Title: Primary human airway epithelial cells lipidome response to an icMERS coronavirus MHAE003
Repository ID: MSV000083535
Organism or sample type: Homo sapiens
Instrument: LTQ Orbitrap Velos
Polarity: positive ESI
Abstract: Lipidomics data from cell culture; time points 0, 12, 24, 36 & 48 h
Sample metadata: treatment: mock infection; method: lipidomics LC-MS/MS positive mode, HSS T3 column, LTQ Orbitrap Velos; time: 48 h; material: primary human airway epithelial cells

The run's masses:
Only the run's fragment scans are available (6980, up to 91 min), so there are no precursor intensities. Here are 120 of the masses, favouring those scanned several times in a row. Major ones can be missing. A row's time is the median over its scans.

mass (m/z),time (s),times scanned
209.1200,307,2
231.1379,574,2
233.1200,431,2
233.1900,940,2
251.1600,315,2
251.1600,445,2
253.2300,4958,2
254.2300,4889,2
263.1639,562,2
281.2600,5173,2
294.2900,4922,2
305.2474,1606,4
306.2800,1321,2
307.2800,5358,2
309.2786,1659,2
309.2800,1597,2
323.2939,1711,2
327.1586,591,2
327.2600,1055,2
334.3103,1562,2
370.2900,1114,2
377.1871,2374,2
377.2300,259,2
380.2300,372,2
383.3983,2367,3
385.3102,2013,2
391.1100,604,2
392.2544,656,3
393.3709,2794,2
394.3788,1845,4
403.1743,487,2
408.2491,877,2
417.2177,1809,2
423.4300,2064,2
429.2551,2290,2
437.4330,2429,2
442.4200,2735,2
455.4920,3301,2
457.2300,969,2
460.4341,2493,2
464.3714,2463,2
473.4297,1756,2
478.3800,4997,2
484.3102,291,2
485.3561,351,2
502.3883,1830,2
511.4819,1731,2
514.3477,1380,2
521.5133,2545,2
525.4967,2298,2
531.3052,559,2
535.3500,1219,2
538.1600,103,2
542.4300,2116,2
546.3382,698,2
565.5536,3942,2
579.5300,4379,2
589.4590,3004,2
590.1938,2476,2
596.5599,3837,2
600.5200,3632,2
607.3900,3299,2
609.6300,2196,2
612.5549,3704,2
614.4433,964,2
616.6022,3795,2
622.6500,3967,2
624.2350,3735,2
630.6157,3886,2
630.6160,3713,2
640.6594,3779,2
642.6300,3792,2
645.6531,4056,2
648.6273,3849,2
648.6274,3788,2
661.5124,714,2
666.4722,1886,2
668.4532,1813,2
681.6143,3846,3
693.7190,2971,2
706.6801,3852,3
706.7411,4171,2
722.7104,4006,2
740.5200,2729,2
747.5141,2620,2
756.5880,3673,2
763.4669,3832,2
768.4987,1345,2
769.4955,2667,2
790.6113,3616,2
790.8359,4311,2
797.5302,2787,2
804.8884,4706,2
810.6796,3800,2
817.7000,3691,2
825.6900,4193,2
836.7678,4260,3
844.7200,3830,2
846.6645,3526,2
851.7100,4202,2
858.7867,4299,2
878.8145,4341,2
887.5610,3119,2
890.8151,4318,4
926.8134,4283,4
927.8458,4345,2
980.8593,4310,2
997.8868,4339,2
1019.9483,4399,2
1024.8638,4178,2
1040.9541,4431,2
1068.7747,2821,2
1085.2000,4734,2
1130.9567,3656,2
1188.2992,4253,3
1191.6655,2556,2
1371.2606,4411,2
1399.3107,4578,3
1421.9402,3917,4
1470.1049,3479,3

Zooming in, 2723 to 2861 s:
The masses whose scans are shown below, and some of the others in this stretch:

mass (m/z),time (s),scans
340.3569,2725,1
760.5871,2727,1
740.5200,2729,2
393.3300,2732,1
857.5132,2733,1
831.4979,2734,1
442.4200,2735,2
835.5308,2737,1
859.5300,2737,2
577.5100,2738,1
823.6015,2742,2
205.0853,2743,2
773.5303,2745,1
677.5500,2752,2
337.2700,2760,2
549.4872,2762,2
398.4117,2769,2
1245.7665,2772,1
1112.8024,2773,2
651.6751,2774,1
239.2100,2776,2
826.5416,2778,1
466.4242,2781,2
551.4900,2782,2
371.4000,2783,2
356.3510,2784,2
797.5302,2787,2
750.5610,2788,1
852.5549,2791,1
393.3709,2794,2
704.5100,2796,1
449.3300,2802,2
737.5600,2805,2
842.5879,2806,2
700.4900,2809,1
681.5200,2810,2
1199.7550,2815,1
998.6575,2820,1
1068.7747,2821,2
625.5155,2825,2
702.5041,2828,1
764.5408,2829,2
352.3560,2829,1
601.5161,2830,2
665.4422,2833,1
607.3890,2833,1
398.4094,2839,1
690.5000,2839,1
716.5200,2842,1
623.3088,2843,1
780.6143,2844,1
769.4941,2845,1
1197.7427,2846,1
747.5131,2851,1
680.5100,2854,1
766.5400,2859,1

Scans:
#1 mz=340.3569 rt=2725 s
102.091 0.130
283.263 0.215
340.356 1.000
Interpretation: Ion formula probably C22H46NO+. A better scan would help confirm this.

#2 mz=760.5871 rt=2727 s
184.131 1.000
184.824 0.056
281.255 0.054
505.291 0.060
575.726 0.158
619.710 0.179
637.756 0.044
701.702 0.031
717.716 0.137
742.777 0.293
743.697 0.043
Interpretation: Ion formula probably C42H83NO8P+. A better scan would help confirm this. Much of the strong signal is not assigned to this ion.

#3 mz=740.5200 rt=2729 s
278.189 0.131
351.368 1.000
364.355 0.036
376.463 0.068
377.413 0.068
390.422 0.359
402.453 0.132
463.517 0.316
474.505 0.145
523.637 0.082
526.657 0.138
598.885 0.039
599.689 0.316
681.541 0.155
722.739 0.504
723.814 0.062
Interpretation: Ion formula probably C41H75NO8P+. Much of the strong signal is not assigned to this ion.

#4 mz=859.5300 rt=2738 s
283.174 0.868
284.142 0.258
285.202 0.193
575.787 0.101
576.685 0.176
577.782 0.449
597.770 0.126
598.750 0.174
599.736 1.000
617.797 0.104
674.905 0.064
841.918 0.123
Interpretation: Ion formula probably C50H76NaO10+. Much of the strong signal is not assigned to this ion.

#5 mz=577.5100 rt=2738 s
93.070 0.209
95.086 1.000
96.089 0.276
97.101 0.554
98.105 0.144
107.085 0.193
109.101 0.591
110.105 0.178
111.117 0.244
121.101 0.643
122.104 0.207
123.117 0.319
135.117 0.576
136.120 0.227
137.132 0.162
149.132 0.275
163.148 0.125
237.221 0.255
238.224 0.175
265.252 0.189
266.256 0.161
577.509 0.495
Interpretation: Candidate ion formulas, none certain: C37H70O2P+ 0.80. Fragments with one fitting formula: 163.148 C12H19+, 149.132 C11H17+, 137.132 C10H17+, 135.117 C10H15+, 123.117 C9H15+, 121.101 C9H13+, 111.117 C8H15+, 109.101 C8H13+, 107.085 C8H11+, 97.101 C7H13+, 95.086 C7H11+, 93.070 C7H9+.

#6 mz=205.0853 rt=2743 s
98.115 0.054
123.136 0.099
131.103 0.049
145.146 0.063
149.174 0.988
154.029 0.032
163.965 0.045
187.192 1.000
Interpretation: Ion formula probably C12H13O3+. A better scan would help confirm this. Much of the strong signal is not assigned to this ion.

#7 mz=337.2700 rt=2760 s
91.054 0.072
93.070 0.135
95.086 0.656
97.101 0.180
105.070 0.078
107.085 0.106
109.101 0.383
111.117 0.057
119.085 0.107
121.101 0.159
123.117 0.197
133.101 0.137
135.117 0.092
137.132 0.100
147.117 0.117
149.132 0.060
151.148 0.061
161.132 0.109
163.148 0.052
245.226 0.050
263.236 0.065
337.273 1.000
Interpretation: Composition C21H37O3+; not identified further. Estimated probability 1.00.
Peak formulas, by exact mass:
  m/z 91.054 C7H7+
  m/z 93.070 C7H9+
  m/z 95.086 C7H11+
  m/z 97.101 C7H13+
  m/z 105.070 C8H9+
  m/z 107.085 C8H11+
  m/z 109.101 C8H13+
  m/z 111.117 C8H15+
  m/z 119.085 C9H11+
  m/z 121.101 C9H13+
  m/z 123.117 C9H15+
  m/z 133.101 C10H13+
  m/z 135.117 C10H15+
  m/z 137.132 C10H17+
  m/z 147.117 C11H15+
  m/z 149.132 C11H17+
  m/z 151.148 C11H19+
  m/z 161.132 C12H17+
  m/z 163.148 C12H19+
  m/z 245.226 C18H29+ (C3H8O3 lost)
  m/z 263.236 C18H31O+ (C3H6O2 lost)
  m/z 337.273 C21H37O3+ (precursor)

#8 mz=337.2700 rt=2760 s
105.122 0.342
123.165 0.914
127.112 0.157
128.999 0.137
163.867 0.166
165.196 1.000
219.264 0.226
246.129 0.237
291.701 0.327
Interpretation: Composition C21H37O3+; not identified further. A better scan would help confirm this. Much of the strong signal is not assigned to this ion.

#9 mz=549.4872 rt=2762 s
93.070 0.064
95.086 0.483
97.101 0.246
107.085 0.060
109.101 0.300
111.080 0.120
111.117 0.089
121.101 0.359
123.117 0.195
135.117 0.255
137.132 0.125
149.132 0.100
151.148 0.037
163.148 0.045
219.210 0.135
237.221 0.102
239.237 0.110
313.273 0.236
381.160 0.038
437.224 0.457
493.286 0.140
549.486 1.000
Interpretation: Fragments with one fitting formula: 163.148 C12H19+, 151.148 C11H19+, 149.132 C11H17+, 137.132 C10H17+, 135.117 C10H15+, 123.117 C9H15+, 121.101 C9H13+, 111.117 C8H15+, 109.101 C8H13+, 107.085 C8H11+, 97.101 C7H13+, 95.086 C7H11+, 93.070 C7H9+.

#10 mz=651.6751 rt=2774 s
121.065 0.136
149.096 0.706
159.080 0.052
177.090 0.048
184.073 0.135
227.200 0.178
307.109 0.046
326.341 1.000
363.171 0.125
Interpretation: Ion formula probably C42H87N2O2+. Estimated probability 0.80.
Peak formulas, by exact mass:
  m/z 121.065 C8H9O+
  m/z 149.096 C10H13O+
  m/z 227.200 C14H27O2+
  m/z 326.341 C21H44NO+

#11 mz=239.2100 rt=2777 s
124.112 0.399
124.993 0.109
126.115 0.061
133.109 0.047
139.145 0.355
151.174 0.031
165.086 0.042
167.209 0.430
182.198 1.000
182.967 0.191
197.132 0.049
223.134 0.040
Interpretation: Composition C14H27N2O+; not identified further. A better scan would help confirm this. Much of the strong signal is not assigned to this ion.

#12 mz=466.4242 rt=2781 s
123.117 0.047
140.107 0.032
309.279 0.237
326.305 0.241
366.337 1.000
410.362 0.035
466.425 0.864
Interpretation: Ion C29H56NO3+, likely [M+H]+ of C29H55NO3; structure open. Estimated probability 0.95. Likely class: Fatty Acyls.
Candidates for C29H55NO3 [M+H]+, with the chance of each:
  0.17 CCCCCCCCC=CCCCCCCCC(=O)OCCN1C(C)(C)CC(O)CC1(C)C (in silico)
  0.83 other
Peak formulas, by exact mass:
  m/z 123.117 C9H15+
  m/z 309.279 C20H37O2+
  m/z 326.305 C20H40NO2+
  m/z 366.337 C23H44NO2+
  m/z 466.425 C29H56NO3+ (precursor)

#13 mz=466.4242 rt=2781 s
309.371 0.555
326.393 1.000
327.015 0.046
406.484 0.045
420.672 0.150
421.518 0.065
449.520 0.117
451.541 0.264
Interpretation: Composition C29H56NO3+; not identified further. A better scan would help confirm this.

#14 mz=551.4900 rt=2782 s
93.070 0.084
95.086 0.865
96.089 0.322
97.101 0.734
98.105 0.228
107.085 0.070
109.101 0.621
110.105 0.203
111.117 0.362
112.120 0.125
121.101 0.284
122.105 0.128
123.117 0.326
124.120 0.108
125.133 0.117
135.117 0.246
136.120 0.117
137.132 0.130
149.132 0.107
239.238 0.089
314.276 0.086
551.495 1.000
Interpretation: Fragments with one fitting formula: 149.132 C11H17+, 137.132 C10H17+, 135.117 C10H15+, 125.133 C9H17+, 123.117 C9H15+, 121.101 C9H13+, 111.117 C8H15+, 109.101 C8H13+, 107.085 C8H11+, 97.101 C7H13+, 95.086 C7H11+, 93.070 C7H9+.

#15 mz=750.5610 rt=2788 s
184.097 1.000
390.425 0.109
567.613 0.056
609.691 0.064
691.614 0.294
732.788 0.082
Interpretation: Probably PS O-34:0, C40H80NO9P, as [M+H]+. A better scan would help confirm this. Estimated probability 0.71.
Peak formulas, by exact mass:
  m/z 184.097 C9H14NO3+

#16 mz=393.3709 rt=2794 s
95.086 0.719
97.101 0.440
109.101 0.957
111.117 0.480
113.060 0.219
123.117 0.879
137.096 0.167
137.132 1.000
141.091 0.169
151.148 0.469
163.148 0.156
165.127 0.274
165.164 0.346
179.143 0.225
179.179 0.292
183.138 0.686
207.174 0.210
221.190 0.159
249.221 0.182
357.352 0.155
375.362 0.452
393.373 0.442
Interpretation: Ion formula probably C26H49O2+. Estimated probability 0.82.
Peak formulas, by exact mass:
  m/z 95.086 C7H11+
  m/z 97.101 C7H13+
  m/z 109.101 C8H13+
  m/z 111.117 C8H15+
  m/z 113.060 C6H9O2+
  m/z 123.117 C9H15+
  m/z 137.096 C9H13O+
  m/z 137.132 C10H17+
  m/z 141.091 C8H13O2+
  m/z 151.148 C11H19+
  m/z 163.148 C12H19+
  m/z 165.127 C11H17O+
  m/z 165.164 C12H21+
  m/z 179.143 C12H19O+
  m/z 179.179 C13H23+
  m/z 183.138 C11H19O2+
  m/z 207.174 C14H23O+
  m/z 221.190 C15H25O+
  m/z 249.221 C17H29O+
  m/z 357.352 C26H45+ (2 H2O lost)
  m/z 375.362 C26H47O+ (H2O lost)
  m/z 393.373 C26H49O2+ (precursor)

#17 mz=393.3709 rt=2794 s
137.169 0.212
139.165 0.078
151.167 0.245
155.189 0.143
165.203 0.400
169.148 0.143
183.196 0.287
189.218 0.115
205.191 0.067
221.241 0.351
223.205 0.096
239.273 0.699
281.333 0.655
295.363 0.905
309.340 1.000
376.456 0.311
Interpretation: Ion formula probably C26H49O2+. A better scan would help confirm this. Much of the strong signal is not assigned to this ion.

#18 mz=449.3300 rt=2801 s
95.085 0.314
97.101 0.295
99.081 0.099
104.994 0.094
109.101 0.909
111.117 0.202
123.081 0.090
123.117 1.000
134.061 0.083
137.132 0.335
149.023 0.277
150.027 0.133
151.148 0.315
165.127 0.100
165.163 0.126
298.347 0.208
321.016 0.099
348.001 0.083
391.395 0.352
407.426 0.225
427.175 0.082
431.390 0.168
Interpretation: Fragments with one fitting formula: 165.163 C12H21+, 151.148 C11H19+, 137.132 C10H17+, 123.117 C9H15+, 123.081 C8H11O+, 111.117 C8H15+, 109.101 C8H13+, 97.101 C7H13+, 95.085 C7H11+.

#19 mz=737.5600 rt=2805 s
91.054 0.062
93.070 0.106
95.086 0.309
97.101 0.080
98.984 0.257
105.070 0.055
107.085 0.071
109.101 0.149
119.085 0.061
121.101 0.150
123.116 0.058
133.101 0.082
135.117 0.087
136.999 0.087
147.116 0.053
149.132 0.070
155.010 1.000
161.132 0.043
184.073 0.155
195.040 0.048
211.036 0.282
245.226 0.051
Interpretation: A weak lead: PE-Cer 40:5;O2, C42H77N2O6P, [M+H]+. Estimated probability 0.51.
Peak formulas, by exact mass:
  m/z 91.054 C7H7+
  m/z 93.070 C7H9+
  m/z 95.086 C7H11+
  m/z 97.101 C7H13+
  m/z 98.984 H4O4P+
  m/z 105.070 C8H9+
  m/z 107.085 C8H11+
  m/z 109.101 C8H13+
  m/z 119.085 C9H11+
  m/z 121.101 C9H13+
  m/z 123.116 C9H15+
  m/z 133.101 C10H13+
  m/z 135.117 C10H15+
  m/z 136.999 C3H6O4P+
  m/z 147.116 C11H15+
  m/z 149.132 C11H17+
  m/z 155.010 C3H8O5P+
  m/z 161.132 C12H17+
  m/z 184.073 C5H15NO4P+
  m/z 245.226 C18H29+

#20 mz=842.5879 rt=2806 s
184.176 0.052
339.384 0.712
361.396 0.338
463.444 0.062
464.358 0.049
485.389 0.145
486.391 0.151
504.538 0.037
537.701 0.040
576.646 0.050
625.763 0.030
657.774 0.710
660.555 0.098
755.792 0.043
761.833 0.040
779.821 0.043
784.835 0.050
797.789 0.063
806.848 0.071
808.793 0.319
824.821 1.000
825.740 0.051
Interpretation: Composition C46H85NO10P+; not identified further. A better scan would help confirm this. Much of the strong signal is not assigned to this ion.

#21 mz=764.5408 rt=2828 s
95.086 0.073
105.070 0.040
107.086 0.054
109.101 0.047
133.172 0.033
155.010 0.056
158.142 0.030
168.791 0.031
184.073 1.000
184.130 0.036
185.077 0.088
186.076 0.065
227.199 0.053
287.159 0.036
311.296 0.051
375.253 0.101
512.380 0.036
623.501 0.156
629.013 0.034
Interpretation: Probably PS 34:0, C40H78NO10P, as [M+H]+. Estimated probability 0.87.
Peak formulas, by exact mass:
  m/z 95.086 C7H11+
  m/z 107.086 C8H11+
  m/z 109.101 C8H13+
  m/z 155.010 C3H8O5P+
  m/z 184.073 C5H15NO4P+
  m/z 227.199 C14H27O2+
  m/z 311.296 C20H39O2+
  m/z 375.253 C23H35O4+
  m/z 623.501 C34H72O7P+

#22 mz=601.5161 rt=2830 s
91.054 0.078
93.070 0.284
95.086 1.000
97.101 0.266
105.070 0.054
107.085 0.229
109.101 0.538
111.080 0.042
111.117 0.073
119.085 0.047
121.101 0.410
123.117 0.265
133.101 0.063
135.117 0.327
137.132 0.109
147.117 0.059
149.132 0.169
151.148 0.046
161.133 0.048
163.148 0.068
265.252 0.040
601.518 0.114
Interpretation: Ion C39H69O4+, likely [M+H-H2O]+ of C39H70O5; structure open. Estimated probability 0.82.
Peak formulas, by exact mass:
  m/z 91.054 C7H7+
  m/z 93.070 C7H9+
  m/z 95.086 C7H11+
  m/z 97.101 C7H13+
  m/z 105.070 C8H9+
  m/z 107.085 C8H11+
  m/z 109.101 C8H13+
  m/z 111.080 C7H11O+
  m/z 111.117 C8H15+
  m/z 119.085 C9H11+
  m/z 121.101 C9H13+
  m/z 123.117 C9H15+
  m/z 133.101 C10H13+
  m/z 135.117 C10H15+
  m/z 137.132 C10H17+
  m/z 147.117 C11H15+
  m/z 149.132 C11H17+
  m/z 151.148 C11H19+
  m/z 161.133 C12H17+
  m/z 163.148 C12H19+
  m/z 601.518 C39H69O4+ (precursor)

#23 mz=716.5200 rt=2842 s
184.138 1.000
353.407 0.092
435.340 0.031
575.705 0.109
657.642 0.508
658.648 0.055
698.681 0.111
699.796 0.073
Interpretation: Ion formula probably C39H75NO8P+. A better scan would help confirm this. Estimated probability 0.71.

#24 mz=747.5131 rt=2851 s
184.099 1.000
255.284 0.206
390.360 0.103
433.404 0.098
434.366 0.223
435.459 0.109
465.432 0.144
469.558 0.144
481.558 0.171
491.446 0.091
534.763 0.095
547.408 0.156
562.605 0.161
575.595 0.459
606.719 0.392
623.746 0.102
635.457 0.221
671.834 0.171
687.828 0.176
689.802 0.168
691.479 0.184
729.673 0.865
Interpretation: Ion formula probably C40H76O10P+. This ion alone may not settle the call.

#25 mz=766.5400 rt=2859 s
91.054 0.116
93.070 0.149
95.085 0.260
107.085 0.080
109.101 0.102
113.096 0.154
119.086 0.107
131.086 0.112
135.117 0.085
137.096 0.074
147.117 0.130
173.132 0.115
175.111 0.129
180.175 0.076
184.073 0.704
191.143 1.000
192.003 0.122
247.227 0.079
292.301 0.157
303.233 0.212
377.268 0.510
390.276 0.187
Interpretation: Ion formula probably C43H77NO8P+. Estimated probability 0.58.
Peak formulas, by exact mass:
  m/z 91.054 C7H7+
  m/z 93.070 C7H9+
  m/z 95.085 C7H11+
  m/z 107.085 C8H11+
  m/z 109.101 C8H13+
  m/z 113.096 C7H13O+
  m/z 119.086 C9H11+
  m/z 131.086 C10H11+
  m/z 135.117 C10H15+
  m/z 137.096 C9H13O+
  m/z 147.117 C11H15+
  m/z 173.132 C13H17+
  m/z 175.111 C12H15O+
  m/z 180.175 C12H22N+
  m/z 184.073 C5H15NO4P+
  m/z 191.143 C13H19O+
  m/z 247.227 C14H31O3+
  m/z 292.301 C20H38N+
  m/z 303.233 C20H31O2+
  m/z 377.268 C23H37O4+

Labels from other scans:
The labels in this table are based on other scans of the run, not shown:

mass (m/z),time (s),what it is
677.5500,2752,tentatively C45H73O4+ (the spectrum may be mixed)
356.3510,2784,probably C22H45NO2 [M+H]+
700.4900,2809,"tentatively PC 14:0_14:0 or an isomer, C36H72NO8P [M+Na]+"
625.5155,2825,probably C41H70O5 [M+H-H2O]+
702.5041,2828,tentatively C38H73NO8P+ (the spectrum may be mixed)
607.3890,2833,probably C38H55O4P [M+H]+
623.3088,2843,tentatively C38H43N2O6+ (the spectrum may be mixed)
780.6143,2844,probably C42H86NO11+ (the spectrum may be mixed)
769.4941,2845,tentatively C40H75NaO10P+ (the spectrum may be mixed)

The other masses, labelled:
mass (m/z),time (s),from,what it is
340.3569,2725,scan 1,tentatively C22H46NO+
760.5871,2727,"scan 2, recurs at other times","tentatively C42H83NO8P+ (the spectrum may be mixed) (perhaps background, or a peak's tail)"
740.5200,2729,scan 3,tentatively C41H75NO8P+ (the spectrum may be mixed)
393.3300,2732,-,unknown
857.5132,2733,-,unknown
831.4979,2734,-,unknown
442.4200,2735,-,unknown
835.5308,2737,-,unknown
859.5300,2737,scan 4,tentatively C50H76NaO10+ (the spectrum may be mixed)
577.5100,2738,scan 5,unknown
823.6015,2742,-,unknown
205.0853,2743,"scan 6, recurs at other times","tentatively C12H13O3+ (the spectrum may be mixed) (perhaps background, or a peak's tail)"
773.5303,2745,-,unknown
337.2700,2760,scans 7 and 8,C21H37O3+
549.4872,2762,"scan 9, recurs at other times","unknown (perhaps background, or a peak's tail)"
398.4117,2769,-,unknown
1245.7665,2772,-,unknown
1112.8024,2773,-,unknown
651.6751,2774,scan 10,tentatively C42H87N2O2+
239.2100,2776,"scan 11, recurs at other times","probably C14H27N2O+ (the spectrum may be mixed) (perhaps background, or a peak's tail)"
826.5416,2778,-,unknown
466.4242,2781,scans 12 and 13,probably C29H55NO3 [M+H]+
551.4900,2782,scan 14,unknown
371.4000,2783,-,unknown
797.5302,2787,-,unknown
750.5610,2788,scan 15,"likely PS O-34:0, C40H80NO9P [M+H]+"
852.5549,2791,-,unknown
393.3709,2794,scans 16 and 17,tentatively C26H49O2+
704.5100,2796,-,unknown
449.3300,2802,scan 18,unknown
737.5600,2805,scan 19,"tentatively PE-Cer 40:5;O2, C42H77N2O6P [M+H]+"
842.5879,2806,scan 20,probably C46H85NO10P+ (the spectrum may be mixed)
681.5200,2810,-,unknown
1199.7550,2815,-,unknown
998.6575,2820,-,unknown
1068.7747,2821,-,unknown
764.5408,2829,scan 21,"likely PS 34:0, C40H78NO10P [M+H]+"
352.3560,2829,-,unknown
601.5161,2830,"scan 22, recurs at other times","probably C39H70O5 [M+H-H2O]+ (perhaps background, or a peak's tail)"
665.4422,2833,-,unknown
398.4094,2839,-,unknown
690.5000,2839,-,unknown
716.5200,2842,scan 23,tentatively C39H75NO8P+
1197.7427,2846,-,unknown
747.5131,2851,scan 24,tentatively C40H76O10P+
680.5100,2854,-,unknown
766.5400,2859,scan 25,tentatively C43H77NO8P+